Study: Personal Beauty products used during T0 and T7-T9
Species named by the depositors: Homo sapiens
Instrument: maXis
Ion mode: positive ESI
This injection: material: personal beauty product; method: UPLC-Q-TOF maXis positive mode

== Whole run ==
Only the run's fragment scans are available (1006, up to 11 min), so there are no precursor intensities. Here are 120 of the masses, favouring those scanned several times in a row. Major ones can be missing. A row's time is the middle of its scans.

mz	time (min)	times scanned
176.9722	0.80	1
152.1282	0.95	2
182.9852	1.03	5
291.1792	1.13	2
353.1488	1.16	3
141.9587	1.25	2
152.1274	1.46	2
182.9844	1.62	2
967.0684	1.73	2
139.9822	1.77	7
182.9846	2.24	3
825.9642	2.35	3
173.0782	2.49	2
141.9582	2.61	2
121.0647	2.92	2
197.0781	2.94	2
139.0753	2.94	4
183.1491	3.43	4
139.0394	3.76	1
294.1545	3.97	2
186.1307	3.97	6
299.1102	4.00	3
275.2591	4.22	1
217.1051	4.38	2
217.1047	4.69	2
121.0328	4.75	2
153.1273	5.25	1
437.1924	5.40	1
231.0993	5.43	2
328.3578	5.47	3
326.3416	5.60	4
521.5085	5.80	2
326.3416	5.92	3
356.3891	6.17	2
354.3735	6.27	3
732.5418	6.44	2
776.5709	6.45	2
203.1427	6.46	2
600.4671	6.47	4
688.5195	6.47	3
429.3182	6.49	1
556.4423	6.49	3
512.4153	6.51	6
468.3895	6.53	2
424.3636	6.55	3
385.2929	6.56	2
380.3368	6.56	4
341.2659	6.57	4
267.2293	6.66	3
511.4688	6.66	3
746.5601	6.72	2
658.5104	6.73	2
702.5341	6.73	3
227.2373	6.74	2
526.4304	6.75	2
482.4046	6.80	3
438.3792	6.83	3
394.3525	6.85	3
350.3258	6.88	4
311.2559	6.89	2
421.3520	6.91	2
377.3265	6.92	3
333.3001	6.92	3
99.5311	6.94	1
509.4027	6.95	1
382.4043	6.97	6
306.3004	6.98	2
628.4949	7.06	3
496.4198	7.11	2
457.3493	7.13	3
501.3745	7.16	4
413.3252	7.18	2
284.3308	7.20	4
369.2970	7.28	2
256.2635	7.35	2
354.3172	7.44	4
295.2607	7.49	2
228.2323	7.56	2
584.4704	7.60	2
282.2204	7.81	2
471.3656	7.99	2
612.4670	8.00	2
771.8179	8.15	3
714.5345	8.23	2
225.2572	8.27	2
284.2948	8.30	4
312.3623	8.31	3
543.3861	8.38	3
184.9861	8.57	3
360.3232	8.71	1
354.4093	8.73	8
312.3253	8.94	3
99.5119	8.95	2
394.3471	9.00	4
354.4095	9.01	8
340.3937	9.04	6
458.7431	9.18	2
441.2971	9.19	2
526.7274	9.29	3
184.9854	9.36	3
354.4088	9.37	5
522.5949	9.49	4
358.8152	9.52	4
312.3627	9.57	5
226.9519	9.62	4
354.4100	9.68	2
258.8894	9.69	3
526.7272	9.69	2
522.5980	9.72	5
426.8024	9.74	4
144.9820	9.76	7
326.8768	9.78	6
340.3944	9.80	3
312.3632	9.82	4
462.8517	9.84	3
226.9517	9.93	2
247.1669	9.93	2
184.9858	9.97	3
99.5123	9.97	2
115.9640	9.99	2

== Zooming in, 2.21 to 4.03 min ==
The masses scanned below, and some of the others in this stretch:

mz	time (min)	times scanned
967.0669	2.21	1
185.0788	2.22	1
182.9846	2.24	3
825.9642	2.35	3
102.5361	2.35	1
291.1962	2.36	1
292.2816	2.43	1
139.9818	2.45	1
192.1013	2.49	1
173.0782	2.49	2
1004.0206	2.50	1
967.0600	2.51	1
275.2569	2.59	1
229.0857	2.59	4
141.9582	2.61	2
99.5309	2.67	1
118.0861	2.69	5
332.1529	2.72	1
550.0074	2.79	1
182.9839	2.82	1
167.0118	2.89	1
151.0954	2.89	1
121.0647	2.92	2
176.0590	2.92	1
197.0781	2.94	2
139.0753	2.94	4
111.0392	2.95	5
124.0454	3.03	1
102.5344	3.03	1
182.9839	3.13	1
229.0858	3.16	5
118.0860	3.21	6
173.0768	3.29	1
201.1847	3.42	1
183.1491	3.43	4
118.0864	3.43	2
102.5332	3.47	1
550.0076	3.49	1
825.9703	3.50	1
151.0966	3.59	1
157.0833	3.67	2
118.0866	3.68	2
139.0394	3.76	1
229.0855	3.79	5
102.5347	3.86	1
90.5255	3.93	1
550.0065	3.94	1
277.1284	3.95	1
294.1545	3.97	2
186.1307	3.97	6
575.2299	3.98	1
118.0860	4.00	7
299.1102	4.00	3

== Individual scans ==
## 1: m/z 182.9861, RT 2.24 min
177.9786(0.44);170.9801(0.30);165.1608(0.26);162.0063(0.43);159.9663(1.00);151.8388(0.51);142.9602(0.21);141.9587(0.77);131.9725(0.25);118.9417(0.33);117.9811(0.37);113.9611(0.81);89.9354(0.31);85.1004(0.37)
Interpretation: Likely inorganic or metal-containing ion. This scan alone may not settle the call.

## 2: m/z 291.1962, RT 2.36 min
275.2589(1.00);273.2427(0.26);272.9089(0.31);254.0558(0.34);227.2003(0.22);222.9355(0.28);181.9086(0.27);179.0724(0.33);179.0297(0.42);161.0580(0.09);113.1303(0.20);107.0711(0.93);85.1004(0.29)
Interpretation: Best ion formula, uncertain: C18H27O3+. This scan alone may not settle the call. Much of the strong signal is not assigned to this ion.

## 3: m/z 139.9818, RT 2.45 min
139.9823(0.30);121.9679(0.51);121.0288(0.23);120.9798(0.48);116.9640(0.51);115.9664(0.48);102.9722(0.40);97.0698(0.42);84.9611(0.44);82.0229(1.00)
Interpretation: Likely inorganic or metal-containing ion.

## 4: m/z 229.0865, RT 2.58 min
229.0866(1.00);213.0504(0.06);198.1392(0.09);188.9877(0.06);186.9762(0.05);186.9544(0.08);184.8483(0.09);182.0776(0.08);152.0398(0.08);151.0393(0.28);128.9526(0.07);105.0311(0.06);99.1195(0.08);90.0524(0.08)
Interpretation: Losses from the precursor: C6H6 to 151.0393. C14H13O3+; most likely C14H12O3 as [M+H]+. No structure assigned.

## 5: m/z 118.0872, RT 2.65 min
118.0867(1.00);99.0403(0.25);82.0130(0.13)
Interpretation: Best ion formula, uncertain: C5H12NO2+. This scan alone may not settle the call.

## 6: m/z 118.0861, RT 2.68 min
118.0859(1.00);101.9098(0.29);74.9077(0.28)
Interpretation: Ion formula C5H12NO2+; adduct and structure open. This scan alone may not settle the call.

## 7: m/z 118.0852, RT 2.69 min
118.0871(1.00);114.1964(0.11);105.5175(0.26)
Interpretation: Ion formula C5H12NO2+; adduct and structure open. This scan alone may not settle the call.

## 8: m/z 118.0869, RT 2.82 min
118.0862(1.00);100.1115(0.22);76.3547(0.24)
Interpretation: Best ion formula, uncertain: C5H12NO2+. This scan alone may not settle the call.

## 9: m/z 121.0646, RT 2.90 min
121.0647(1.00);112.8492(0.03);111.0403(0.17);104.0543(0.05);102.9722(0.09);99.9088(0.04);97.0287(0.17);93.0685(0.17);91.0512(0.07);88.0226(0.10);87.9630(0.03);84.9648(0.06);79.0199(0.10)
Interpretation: Losses from the precursor: CO to 93.0685. Ion formula C8H9O+; adduct and structure open. This scan alone may not settle the call.

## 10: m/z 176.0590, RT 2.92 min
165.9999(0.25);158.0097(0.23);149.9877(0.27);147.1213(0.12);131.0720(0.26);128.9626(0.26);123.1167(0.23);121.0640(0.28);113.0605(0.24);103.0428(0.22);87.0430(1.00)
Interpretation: Unassigned.

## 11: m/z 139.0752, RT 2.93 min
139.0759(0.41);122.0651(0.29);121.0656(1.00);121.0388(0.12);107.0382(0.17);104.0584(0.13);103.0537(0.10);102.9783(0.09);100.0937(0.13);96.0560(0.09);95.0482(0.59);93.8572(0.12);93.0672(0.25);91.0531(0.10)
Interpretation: Losses from the precursor: H2O to 121.0656, 2 H2O to 103.0537. C8H11O2+; most likely C8H10O2 as [M+H]+. No structure assigned. This scan alone may not settle the call.
Possible structures for C8H10O2 [M+H]+ (probability): Anisyl alcohol, COc1ccc(CO)cc1 0.10; something else 0.90

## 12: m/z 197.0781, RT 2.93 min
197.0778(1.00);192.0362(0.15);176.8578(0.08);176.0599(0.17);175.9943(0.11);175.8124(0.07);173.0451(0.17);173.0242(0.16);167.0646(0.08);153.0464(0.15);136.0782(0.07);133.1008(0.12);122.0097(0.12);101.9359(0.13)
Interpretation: Best ion formula, uncertain: C8H14NaO4+. Another ion of the same compound would help confirm this. Much of the strong signal is not assigned to this ion.

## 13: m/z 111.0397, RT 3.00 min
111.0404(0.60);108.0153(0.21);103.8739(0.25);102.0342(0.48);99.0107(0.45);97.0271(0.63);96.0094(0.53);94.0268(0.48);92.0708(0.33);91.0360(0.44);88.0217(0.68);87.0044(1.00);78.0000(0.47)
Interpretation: Not annotated.

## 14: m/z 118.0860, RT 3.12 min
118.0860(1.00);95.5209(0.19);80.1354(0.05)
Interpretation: Best ion formula, uncertain: C5H12NO2+. This scan alone may not settle the call.

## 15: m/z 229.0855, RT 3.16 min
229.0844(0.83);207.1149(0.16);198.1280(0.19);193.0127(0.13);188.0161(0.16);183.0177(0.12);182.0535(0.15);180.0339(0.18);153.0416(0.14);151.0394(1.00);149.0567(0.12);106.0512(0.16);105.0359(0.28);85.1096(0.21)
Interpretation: Losses from the precursor: C6H6 to 151.0394. Best ion formula, uncertain: C14H13O3+.

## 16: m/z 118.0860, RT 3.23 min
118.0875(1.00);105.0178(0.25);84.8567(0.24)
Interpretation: Best ion formula, uncertain: C5H12NO2+. This scan alone may not settle the call.

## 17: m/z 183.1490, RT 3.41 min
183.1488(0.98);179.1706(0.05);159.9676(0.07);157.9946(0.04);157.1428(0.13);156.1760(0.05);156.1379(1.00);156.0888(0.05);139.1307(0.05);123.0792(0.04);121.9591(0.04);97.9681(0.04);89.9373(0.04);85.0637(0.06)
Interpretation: Losses from the precursor: HCN to 156.1379. C10H19N2O+; most likely C10H18N2O as [M+H]+. No structure assigned. This scan alone may not settle the call.

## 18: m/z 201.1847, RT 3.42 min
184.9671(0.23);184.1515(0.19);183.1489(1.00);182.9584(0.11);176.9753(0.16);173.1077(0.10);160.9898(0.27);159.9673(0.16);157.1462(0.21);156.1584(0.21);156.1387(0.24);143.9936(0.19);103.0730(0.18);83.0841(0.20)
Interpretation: Best ion formula, uncertain: C12H25O2+. This scan alone may not settle the call. Much of the strong signal is not assigned to this ion.

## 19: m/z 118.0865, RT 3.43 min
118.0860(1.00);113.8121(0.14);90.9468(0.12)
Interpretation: Best ion formula, uncertain: C5H12NO2+. This scan alone may not settle the call.

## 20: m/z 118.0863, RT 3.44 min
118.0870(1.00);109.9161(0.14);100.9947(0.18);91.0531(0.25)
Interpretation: Best ion formula, uncertain: C5H12NO2+.

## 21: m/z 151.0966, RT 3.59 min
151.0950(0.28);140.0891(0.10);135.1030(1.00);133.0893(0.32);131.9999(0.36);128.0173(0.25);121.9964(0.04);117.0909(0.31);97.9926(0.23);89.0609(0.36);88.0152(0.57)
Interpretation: C6H15O4+; most likely C6H14O4 as [M+H]+. No structure assigned.

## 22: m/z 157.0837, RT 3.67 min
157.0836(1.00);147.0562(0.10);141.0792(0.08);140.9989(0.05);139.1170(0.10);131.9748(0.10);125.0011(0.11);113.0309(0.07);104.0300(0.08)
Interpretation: Best ion formula, uncertain: C6H14NaO3+. Another ion of the same compound would help confirm this.

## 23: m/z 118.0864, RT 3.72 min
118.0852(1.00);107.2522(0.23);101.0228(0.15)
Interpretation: Best ion formula, uncertain: C5H12NO2+. This scan alone may not settle the call.

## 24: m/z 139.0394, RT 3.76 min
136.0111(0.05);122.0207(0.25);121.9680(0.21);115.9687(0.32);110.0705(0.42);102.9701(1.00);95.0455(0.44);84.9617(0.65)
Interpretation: Best ion formula, uncertain: C7H7O3+. This scan alone may not settle the call. Much of the strong signal is not assigned to this ion.

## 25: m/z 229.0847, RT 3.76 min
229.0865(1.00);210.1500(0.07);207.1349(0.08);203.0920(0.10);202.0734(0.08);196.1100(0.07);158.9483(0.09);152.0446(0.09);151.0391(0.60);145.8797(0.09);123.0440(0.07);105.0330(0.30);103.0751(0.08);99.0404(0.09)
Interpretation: Best ion formula, uncertain: C14H13O3+.

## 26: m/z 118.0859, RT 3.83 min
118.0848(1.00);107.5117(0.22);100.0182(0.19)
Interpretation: Best ion formula, uncertain: C5H12NO2+. This scan alone may not settle the call.

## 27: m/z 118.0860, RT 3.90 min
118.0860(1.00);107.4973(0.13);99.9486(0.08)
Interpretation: Best ion formula, uncertain: C5H12NO2+. This scan alone may not settle the call.

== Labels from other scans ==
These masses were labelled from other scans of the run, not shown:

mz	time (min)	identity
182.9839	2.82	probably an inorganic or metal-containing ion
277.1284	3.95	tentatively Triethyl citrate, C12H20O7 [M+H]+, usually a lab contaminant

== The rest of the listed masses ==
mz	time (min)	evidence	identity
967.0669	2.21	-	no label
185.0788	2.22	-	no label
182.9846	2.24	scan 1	probably an inorganic or metal-containing ion
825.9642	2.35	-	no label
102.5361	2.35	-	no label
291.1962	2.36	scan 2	tentatively C18H27O3+ (the spectrum may be mixed)
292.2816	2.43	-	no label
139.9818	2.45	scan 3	probably an inorganic or metal-containing ion
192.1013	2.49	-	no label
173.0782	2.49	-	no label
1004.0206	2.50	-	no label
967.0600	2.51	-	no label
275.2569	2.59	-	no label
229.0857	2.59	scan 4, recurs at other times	probably C14H12O3 [M+H]+ (perhaps background, or a peak's tail)
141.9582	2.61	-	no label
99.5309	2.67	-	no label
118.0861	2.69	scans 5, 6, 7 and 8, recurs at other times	tentatively C5H12NO2+ (perhaps background, or a peak's tail)
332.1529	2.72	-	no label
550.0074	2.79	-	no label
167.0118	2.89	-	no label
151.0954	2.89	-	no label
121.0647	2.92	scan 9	probably C8H9O+
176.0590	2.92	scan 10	no label
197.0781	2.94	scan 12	tentatively C8H14NaO4+ (the spectrum may be mixed)
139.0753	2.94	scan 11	probably C8H10O2 [M+H]+
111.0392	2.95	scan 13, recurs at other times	no label (perhaps background, or a peak's tail)
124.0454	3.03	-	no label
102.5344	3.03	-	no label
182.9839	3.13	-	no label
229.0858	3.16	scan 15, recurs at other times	tentatively C14H13O3+ (perhaps background, or a peak's tail)
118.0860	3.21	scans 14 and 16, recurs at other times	tentatively C5H12NO2+ (perhaps background, or a peak's tail)
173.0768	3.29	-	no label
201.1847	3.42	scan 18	tentatively C12H25O2+ (the spectrum may be mixed)
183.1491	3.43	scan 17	probably C10H18N2O [M+H]+
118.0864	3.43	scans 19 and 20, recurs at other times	tentatively C5H12NO2+ (perhaps background, or a peak's tail)
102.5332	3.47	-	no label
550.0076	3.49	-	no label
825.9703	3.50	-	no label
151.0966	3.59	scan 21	probably C6H14O4 [M+H]+
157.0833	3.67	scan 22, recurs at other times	tentatively C6H14NaO3+ (perhaps background, or a peak's tail)
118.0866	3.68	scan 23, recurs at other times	tentatively C5H12NO2+ (perhaps background, or a peak's tail)
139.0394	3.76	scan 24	tentatively C7H7O3+ (the spectrum may be mixed)
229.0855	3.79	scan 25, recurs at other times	tentatively C14H13O3+ (perhaps background, or a peak's tail)
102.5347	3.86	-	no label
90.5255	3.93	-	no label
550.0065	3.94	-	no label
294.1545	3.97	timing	probably [M+NH4]+ of the molecule that gives 277.1284 (tentatively Triethyl citrate), usually a lab contaminant
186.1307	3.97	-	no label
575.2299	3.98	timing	probably [2M+Na]+ of the molecule that gives 277.1284 (tentatively Triethyl citrate), usually a lab contaminant
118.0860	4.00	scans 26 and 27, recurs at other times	tentatively C5H12NO2+ (perhaps background, or a peak's tail)
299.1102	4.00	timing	probably [M+Na]+ of the molecule that gives 277.1284 (tentatively Triethyl citrate), usually a lab contaminant

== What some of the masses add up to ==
- At 3.95 min, 4 masses probably come from one molecule, tentatively Triethyl citrate (C12H20O7), usually a lab contaminant: 277.1284 [M+H]+, 299.1102 [M+Na]+, 294.1545 [M+NH4]+ and 575.2299 [2M+Na]+.